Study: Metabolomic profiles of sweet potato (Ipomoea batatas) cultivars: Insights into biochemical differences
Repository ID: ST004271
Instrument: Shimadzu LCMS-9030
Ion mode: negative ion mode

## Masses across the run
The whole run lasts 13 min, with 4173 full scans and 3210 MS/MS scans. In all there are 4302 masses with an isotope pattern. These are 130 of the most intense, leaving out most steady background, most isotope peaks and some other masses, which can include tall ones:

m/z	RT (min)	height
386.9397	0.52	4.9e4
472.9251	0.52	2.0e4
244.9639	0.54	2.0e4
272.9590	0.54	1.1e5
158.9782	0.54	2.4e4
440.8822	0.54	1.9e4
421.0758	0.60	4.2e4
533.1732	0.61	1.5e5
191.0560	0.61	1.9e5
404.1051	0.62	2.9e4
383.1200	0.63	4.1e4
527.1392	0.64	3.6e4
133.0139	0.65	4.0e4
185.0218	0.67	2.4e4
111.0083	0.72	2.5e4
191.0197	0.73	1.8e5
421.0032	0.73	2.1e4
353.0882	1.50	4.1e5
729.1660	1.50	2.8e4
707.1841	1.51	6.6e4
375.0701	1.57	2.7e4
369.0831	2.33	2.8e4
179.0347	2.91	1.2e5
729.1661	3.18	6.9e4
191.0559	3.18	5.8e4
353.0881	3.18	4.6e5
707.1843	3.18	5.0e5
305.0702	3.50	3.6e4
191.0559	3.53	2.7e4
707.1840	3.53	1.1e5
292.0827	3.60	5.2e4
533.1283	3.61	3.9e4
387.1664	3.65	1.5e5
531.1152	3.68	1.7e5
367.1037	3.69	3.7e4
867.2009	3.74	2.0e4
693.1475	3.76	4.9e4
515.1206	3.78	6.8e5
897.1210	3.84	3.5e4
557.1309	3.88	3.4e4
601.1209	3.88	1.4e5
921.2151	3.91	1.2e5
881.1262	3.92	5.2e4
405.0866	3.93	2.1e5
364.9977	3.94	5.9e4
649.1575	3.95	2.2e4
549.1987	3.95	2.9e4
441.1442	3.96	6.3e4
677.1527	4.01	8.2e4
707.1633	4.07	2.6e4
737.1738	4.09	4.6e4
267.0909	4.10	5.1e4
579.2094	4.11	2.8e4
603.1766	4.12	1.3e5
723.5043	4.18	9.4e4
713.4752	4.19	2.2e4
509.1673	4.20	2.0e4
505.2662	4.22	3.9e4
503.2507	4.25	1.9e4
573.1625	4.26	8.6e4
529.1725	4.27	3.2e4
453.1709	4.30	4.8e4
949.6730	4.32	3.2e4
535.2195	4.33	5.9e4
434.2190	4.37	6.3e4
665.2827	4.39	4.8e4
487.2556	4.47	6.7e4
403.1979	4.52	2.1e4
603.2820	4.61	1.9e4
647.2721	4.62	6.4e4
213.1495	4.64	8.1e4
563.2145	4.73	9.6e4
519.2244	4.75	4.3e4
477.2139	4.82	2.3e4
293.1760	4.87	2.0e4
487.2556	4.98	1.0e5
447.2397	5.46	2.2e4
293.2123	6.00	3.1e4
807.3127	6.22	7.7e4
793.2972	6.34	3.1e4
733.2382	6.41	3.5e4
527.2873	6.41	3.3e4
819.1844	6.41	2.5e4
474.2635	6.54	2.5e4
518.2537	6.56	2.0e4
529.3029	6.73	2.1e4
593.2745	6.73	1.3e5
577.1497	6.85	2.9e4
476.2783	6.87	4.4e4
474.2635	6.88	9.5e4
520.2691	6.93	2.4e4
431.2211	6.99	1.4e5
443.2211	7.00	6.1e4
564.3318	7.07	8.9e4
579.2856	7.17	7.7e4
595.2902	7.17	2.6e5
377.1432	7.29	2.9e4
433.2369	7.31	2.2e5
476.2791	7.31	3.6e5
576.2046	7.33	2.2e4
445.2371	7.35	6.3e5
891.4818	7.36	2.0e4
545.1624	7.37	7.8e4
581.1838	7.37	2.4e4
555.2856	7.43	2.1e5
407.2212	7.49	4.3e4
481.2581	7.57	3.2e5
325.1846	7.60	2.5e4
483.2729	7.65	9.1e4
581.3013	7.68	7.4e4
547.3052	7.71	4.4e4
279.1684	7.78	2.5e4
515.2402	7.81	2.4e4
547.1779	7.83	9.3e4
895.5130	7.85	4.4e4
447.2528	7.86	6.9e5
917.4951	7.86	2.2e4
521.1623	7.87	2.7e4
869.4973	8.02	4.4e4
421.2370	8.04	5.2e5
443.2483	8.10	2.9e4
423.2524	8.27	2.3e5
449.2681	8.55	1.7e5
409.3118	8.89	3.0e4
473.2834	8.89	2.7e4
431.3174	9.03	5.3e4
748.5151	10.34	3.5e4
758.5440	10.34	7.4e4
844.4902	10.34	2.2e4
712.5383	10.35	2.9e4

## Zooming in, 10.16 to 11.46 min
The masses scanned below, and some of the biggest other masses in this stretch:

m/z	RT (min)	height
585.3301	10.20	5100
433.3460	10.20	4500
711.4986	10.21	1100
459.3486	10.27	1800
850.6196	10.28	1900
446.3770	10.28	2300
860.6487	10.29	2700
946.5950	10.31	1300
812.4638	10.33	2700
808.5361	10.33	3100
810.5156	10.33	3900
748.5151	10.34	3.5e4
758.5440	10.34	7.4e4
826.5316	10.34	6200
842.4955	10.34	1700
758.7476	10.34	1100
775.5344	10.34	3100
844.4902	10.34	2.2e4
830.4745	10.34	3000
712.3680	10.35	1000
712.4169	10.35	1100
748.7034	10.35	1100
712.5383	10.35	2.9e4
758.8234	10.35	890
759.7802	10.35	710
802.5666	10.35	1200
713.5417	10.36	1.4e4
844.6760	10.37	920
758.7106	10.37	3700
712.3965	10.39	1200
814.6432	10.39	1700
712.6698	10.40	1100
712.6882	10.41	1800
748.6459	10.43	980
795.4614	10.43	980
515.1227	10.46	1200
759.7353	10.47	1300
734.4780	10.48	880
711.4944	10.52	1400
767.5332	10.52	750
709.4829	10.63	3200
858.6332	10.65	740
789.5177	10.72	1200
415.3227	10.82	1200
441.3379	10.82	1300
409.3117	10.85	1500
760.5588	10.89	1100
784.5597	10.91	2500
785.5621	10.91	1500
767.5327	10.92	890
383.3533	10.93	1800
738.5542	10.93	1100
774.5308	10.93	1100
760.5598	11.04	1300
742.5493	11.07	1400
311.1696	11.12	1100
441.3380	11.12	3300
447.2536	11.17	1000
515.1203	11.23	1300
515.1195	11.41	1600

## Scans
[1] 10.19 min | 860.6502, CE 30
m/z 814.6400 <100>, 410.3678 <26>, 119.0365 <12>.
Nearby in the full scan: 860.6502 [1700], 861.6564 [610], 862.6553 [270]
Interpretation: Ion formula C47H90NO12-; adduct and structure open. Likely class: Sphingolipids.
Peaks: 814.6400 C46H88NO10- loss of CH2O2; 119.0365 C7H5NO-•

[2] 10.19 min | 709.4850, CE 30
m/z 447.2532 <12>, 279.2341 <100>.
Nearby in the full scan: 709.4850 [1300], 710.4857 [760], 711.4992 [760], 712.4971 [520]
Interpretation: Ion C40H70O8P-, likely [M-H]- of C40H71O8P; structure open.
Possible structures for C40H71O8P [M-H]- (probability): CCC=CCC=CCC=CCCCCCCCC(=O)OC(COC(=O)CCCCCCCC=CCCCCCCCC)COP(=O)(O)OC (25%); CCC=CCC=CCC=CCCCCCCCCCC(=O)OC(COC(=O)CCCCCCCC=CCCCCCC)COP(=O)(O)OC (7%); CCCCC=CCC=CCCCCCCCC(=O)OCC(COP(=O)(O)OCC)OC(=O)CCCCCCCC=CCC=CCCCCC (6%); CCCC=CCC=CCCCCCCCC(=O)OCC(COP(=O)(O)OCCC)OC(=O)CCCCCCCC=CCC=CCCCCC (4%); other (58%)
Peaks: 447.2532 C22H40O7P-; 279.2341 C18H31O2-

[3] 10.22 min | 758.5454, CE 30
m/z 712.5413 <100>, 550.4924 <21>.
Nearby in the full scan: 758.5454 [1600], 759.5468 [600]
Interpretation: Ion formula C41H76NO11-; adduct and structure open. This scan alone may not settle the call.

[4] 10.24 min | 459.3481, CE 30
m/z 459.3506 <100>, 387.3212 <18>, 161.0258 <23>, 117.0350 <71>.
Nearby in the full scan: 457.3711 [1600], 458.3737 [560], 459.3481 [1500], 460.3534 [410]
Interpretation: Ion formula probably C29H47O4-. This scan alone may not settle the call.
Possible structures for C29H48O4 [M-H]- (probability): Eicosanyl caffeate, CCCCCCCCCCCCCCCCCCCCOC(=O)C=Cc1ccc(O)c(O)c1 (10%); other (90%)
Peaks: 459.3506 precursor; 117.0350 C8H5O-

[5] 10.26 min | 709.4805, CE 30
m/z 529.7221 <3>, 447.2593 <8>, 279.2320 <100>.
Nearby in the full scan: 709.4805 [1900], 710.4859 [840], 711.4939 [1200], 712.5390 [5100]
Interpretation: [M-H]- of C40H71O8P; probably CCCCCC=CCC=CCCCCCCCC(=O)OCC(COP(=O)(O)OC)OC(=O)CCCCCCCC=CCC=CCCCCC or a near isomer. Likely class: Glycerophospholipids.
Possible structures for C40H71O8P [M-H]- (probability): CCCCCC=CCC=CCCCCCCCC(=O)OCC(COP(=O)(O)OC)OC(=O)CCCCCCCC=CCC=CCCCCC (28%); CCCCC=CCC=CCCCCCCCC(=O)OCC(COP(=O)(O)OCC)OC(=O)CCCCCCCC=CCC=CCCCCC (10%); CCCC=CCC=CCCCCCCCC(=O)OCC(COP(=O)(O)OCCC)OC(=O)CCCCCCCC=CCC=CCCCCC (5%); other (57%)
Peaks: 279.2320 C18H31O2-

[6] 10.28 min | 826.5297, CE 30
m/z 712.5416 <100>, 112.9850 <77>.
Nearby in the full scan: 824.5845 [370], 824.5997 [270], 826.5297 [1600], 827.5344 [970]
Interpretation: Comes out with scan 3, and together they fit one molecule, C40H75NO9, as [M+HCOO]- there and [M+HCOO+HCOONa]- here. That would make the ion C42H77NNaO13-.
Peaks: 112.9850 C2H2NaO4-

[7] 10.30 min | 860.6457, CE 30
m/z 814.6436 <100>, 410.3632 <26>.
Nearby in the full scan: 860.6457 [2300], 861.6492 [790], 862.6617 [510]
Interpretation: Ion formula C47H90NO12-; adduct and structure open.
Peaks: 814.6436 C46H88NO10- loss of CH2O2; 410.3632 C25H48NO3-

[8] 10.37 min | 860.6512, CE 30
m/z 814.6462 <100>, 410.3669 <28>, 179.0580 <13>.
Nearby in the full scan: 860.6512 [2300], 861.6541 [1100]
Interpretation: Ion formula C47H90NO12-; adduct and structure open. This scan alone may not settle the call.

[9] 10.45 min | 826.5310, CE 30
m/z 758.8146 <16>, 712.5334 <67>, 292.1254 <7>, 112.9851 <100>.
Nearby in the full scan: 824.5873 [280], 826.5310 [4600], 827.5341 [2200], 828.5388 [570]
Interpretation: This mass peaks at the same time as that of scan 3, and together they fit one molecule, C40H75NO9, as [M+HCOO]- there and [M+HCOO+HCOONa]- here. The ion is then C42H77NNaO13-.
Peaks: 112.9851 C2H2NaO4-

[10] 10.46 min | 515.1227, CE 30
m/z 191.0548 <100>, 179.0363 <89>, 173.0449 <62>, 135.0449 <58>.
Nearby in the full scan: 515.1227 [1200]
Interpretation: [M-H]- of C25H24O12: Isochlorogenic acid A, O=C(C=Cc1ccc(O)c(O)c1)OC1CC(O)(C(=O)O)CC(OC(=O)C=Cc2ccc(O)c(O)c2)C1O, or an isomer much like it. Likely class: Organooxygen compounds.
Peaks: 191.0548 C7H11O6-; 173.0449 C7H9O5-; 135.0449 C8H7O2-

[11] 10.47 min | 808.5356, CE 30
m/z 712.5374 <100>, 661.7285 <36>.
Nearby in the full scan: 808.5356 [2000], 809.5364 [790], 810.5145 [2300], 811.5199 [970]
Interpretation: Ion formula probably C41H79NO12P-. This scan alone may not settle the call.
Peaks: 712.5374 C40H74NO9- loss of CH5O3P

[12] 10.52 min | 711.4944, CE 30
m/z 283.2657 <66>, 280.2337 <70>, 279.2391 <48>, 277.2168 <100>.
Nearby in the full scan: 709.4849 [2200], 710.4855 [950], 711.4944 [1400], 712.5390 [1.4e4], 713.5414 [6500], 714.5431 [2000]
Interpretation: Ion C40H72O8P-, likely [M-H]- of C40H73O8P; structure open.
Possible structures for C40H73O8P [M-H]- (probability): CCC=CCC=CCC=CCCCCCCCC(=O)OC(COC(=O)CCCCCCCCCCCCCCCCC)COP(=O)(O)OC (50%); other (50%)
Peaks: 277.2168 C18H29O2-

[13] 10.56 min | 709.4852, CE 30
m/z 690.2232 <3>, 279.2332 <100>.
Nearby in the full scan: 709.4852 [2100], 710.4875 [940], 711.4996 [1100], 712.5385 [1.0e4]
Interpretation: Ion formula C40H70O8P-; adduct and structure open. Likely class: Glycerophospholipids. This scan alone may not settle the call.
Possible structures for C40H71O8P [M-H]- (probability): CCCCC=CCC=CCCCCCCCC(=O)OCC(COP(=O)(O)OCC)OC(=O)CCCCCCCC=CCC=CCCCCC (10%); CCCCCC=CCC=CCCCCCCCC(=O)OCC(COP(=O)(O)OC)OC(=O)CCCCCCCC=CCC=CCCCCC (8%); CCCC=CCC=CCCCCCCCC(=O)OCC(COP(=O)(O)OCCC)OC(=O)CCCCCCCC=CCC=CCCCCC (5%); other (77%)
Peaks: 279.2332 C18H31O2-

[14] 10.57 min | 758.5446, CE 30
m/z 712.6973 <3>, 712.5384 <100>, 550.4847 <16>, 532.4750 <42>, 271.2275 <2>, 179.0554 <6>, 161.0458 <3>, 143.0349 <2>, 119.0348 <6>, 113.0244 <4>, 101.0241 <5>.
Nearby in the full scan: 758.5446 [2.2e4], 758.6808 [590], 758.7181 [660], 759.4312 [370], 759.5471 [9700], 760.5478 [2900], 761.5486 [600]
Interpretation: Ion formula C41H76NO11-; adduct and structure open. Likely class: Sphingolipids.
Peaks: 712.5384 C40H74NO9- loss of CH2O2; 550.4847 C34H64NO4-; 532.4750 C34H62NO3-; 179.0554 C6H11O6-; 119.0348 C4H7O4-; 101.0241 C4H5O3-

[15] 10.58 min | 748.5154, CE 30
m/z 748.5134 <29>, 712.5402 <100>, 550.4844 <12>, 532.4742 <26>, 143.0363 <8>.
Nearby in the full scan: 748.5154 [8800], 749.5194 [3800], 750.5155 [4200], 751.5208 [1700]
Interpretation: This mass peaks at the same time as that of scan 3, and the two masses fit one molecule, C40H75NO9, as [M+HCOO]- there and [M+Cl]- here. The ion is then C40H75ClNO9-.
Peaks: 748.5134 precursor; 712.5402 C40H74NO9- loss of HCl; 550.4844 C34H64NO4- loss of C6H11ClO5; 532.4742 C34H62NO3-

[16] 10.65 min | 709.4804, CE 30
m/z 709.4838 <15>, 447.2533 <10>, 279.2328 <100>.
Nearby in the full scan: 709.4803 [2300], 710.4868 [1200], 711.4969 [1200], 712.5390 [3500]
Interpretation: Ion C40H70O8P-, likely [M-H]- of C40H71O8P; structure open. Likely class: Glycerophospholipids.
Possible structures for C40H71O8P [M-H]- (probability): CCC=CCC=CCC=CCCCCCCCC(=O)OC(COC(=O)CCCCCCCC=CCCCCCCCC)COP(=O)(O)OC (25%); CCC=CCC=CCC=CCCCCCCCCCC(=O)OC(COC(=O)CCCCCCCC=CCCCCCC)COP(=O)(O)OC (7%); CCCCC=CCC=CCCCCCCCC(=O)OCC(COP(=O)(O)OCC)OC(=O)CCCCCCCC=CCC=CCCCCC (6%); CCCC=CCC=CCCCCCCCC(=O)OCC(COP(=O)(O)OCCC)OC(=O)CCCCCCCC=CCC=CCCCCC (4%); other (58%)
Peaks: 709.4838 precursor; 447.2533 C22H40O7P-; 279.2328 C18H31O2-

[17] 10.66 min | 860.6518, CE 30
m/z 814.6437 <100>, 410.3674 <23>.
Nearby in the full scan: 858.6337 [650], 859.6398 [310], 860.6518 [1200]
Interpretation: Ion formula C47H90NO12-; adduct and structure open. Likely class: Sphingolipids.
Peaks: 814.6437 C46H88NO10- loss of CH2O2

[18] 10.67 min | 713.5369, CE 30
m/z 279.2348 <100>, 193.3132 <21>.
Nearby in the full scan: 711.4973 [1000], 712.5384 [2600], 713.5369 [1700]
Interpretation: Ion formula probably C40H74NO9-. What was isolated is the M+1 isotope of that ion.

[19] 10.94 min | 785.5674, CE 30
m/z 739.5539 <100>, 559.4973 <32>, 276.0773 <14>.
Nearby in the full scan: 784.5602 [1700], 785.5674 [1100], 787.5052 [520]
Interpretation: Ion formula probably C43H78NO11-. What was isolated is the M+1 isotope of that ion.

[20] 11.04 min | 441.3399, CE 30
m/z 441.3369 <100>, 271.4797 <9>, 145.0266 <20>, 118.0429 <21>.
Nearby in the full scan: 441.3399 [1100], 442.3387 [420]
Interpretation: Ion formula probably C29H45O3-. This scan alone may not settle the call.

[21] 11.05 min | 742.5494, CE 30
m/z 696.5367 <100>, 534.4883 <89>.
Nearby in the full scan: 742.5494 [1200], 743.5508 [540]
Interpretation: [M+HCOO]- of HexCer 34:2;O2, C40H75NO8.
Peaks: 696.5367 C40H74NO8- loss of CH2O2; 534.4883 C34H64NO3-

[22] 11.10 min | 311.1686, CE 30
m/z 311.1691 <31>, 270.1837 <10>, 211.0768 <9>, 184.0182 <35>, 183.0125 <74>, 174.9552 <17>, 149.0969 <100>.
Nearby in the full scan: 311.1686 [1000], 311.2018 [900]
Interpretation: Ion formula probably C17H27O3S-. Likely class: Benzene and substituted derivatives.
Peaks: 311.1691 precursor; 183.0125 C8H7O3S- loss of C9H20; 149.0969 C10H13O- loss of C7H14O2S

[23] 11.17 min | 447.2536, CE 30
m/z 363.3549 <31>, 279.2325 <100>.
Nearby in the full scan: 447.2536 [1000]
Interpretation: Tentatively CCCCCC=CCC=CCCCCCCCC(=O)OCC(O)COP(=O)(O)OC or a related isomer (C22H41O7P, [M-H]-). Likely class: Glycerophospholipids. This scan alone may not settle the call.
Peaks: 279.2325 C18H31O2- loss of C4H9O5P

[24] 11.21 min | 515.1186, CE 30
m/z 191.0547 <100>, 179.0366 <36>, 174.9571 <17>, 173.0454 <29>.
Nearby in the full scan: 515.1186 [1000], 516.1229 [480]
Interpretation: [M-H]- of C25H24O12; probably Isochlorogenic acid A, O=C(C=Cc1ccc(O)c(O)c1)OC1CC(O)(C(=O)O)CC(OC(=O)C=Cc2ccc(O)c(O)c2)C1O or a near isomer. This scan alone may not settle the call.
Possible structures for C25H24O12 [M-H]- (probability): Isochlorogenic acid A, O=C(C=Cc1ccc(O)c(O)c1)OC1CC(O)(C(=O)O)CC(OC(=O)C=Cc2ccc(O)c(O)c2)C1O (30%); Cynarin, O=C(C=Cc1ccc(O)c(O)c1)OC1CC(OC(=O)C=Cc2ccc(O)c(O)c2)(C(=O)O)CC(O)C1O (16%); 3,4-di-O-caffeoylquinic acid, O=C(C=Cc1ccc(O)c(O)c1)OC1CC(O)(C(=O)O)CC(O)C1OC(=O)C=Cc1ccc(O)c(O)c1 (9%); O=C(C=Cc1ccc(O)c(O)c1)OC1CC(OC(=O)C=Cc2ccc(O)c(O)c2)C(O)C(O)(C(=O)O)C1 (6%); 1,4-Dicaffeoylquinic acid, O=C(C=Cc1ccc(O)c(O)c1)OC1C(O)CC(OC(=O)C=Cc2ccc(O)c(O)c2)(C(=O)O)CC1O (5%); other (34%)
Peaks: 191.0547 C7H11O6-; 173.0454 C7H9O5-

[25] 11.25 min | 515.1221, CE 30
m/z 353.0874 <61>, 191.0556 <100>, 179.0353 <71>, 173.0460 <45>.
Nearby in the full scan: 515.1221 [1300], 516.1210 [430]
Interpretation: [M-H]- of C25H24O12: Isochlorogenic acid A, O=C(C=Cc1ccc(O)c(O)c1)OC1CC(O)(C(=O)O)CC(OC(=O)C=Cc2ccc(O)c(O)c2)C1O, or an isomer much like it. Likely class: Organooxygen compounds.
Peaks: 353.0874 C16H17O9- loss of C9H6O3; 191.0556 C7H11O6-; 179.0353 C9H7O4-; 173.0460 C7H9O5-

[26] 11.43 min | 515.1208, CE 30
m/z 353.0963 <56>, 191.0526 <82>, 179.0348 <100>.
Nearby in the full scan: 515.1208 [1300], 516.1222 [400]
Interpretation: Ion formula C25H23O12-; adduct and structure open. This scan alone may not settle the call. Much of the strong signal is not assigned to this ion.

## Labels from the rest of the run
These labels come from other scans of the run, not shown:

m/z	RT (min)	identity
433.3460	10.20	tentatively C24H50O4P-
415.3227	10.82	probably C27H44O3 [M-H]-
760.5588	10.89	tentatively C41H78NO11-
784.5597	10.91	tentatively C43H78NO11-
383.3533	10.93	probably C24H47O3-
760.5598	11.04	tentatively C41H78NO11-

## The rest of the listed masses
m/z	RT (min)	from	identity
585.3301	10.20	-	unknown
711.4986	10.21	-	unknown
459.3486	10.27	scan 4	tentatively C29H47O4-
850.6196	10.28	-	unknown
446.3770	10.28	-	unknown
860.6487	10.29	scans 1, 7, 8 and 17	C47H90NO12-
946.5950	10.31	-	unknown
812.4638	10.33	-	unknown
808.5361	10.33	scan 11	tentatively C41H79NO12P-
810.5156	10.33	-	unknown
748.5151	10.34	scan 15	probably C40H75NO9 [M+Cl]-
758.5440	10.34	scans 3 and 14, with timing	probably [M+HCOO]- of the molecule that gives 748.5151 (C40H75NO9)
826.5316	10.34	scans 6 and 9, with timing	probably C42H77NNaO13-, though it may just be [M+CF3COO]- of the molecule that gives 748.5151 (C40H75NO9)
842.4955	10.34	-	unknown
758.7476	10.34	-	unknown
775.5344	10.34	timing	probably [M+NO3]- of the molecule that gives 748.5151 (C40H75NO9)
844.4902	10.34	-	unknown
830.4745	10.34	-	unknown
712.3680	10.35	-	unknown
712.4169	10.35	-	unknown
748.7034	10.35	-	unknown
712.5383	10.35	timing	probably [M-H]- of the molecule that gives 748.5151 (C40H75NO9)
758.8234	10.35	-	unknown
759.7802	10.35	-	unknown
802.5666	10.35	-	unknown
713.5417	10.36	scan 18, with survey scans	probably an isotope peak of 712.5383
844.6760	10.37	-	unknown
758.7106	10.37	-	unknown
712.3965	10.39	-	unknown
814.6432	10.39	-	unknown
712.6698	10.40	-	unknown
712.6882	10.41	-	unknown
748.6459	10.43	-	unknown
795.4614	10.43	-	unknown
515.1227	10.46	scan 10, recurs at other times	Isochlorogenic acid A or an isomer, C25H24O12 [M-H]- (perhaps background, or a peak's tail)
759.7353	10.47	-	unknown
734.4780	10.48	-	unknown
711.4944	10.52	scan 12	probably C40H73O8P [M-H]-
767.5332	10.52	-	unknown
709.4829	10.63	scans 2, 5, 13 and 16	likely CCCCCC=CCC=CCCCCCCCC(=O)OCC(COP(=O)(O)OC)OC(=O)CCCCCCCC=CCC=CCCCCC or an isomer, C40H71O8P [M-H]-
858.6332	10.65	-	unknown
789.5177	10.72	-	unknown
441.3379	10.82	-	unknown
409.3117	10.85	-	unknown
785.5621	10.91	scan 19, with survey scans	probably an isotope peak of 784.5597
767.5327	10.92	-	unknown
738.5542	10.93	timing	probably [M-H]- of the molecule that gives 784.5597 (tentatively C42H77NO9)
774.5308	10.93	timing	probably [M+Cl]- of the molecule that gives 784.5597 (tentatively C42H77NO9)
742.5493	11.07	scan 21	HexCer 34:2;O2, C40H75NO8 [M+HCOO]-
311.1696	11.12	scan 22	tentatively C17H27O3S-
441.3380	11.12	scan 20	tentatively C29H45O3-
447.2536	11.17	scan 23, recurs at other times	tentatively CCCCCC=CCC=CCCCCCCCC(=O)OCC(O)COP(=O)(O)OC or an isomer, C22H41O7P [M-H]- (perhaps background, or a peak's tail)
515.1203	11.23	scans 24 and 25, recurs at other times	likely Isochlorogenic acid A or an isomer, C25H24O12 [M-H]- (perhaps background, or a peak's tail)
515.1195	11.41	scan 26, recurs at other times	probably C25H23O12- (the spectrum may be mixed) (perhaps background, or a peak's tail)

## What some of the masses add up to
- At 10.34 min, 4 masses probably come from one molecule, C40H75NO9: 748.5151 [M+Cl]-, 712.5383 [M-H]-, 758.5440 [M+HCOO]- and 775.5344 [M+NO3]-.
- At 10.91 min, 3 masses probably come from one molecule, C42H77NO9: 784.5597 [M+HCOO]-, 738.5542 [M-H]- and 774.5308 [M+Cl]-.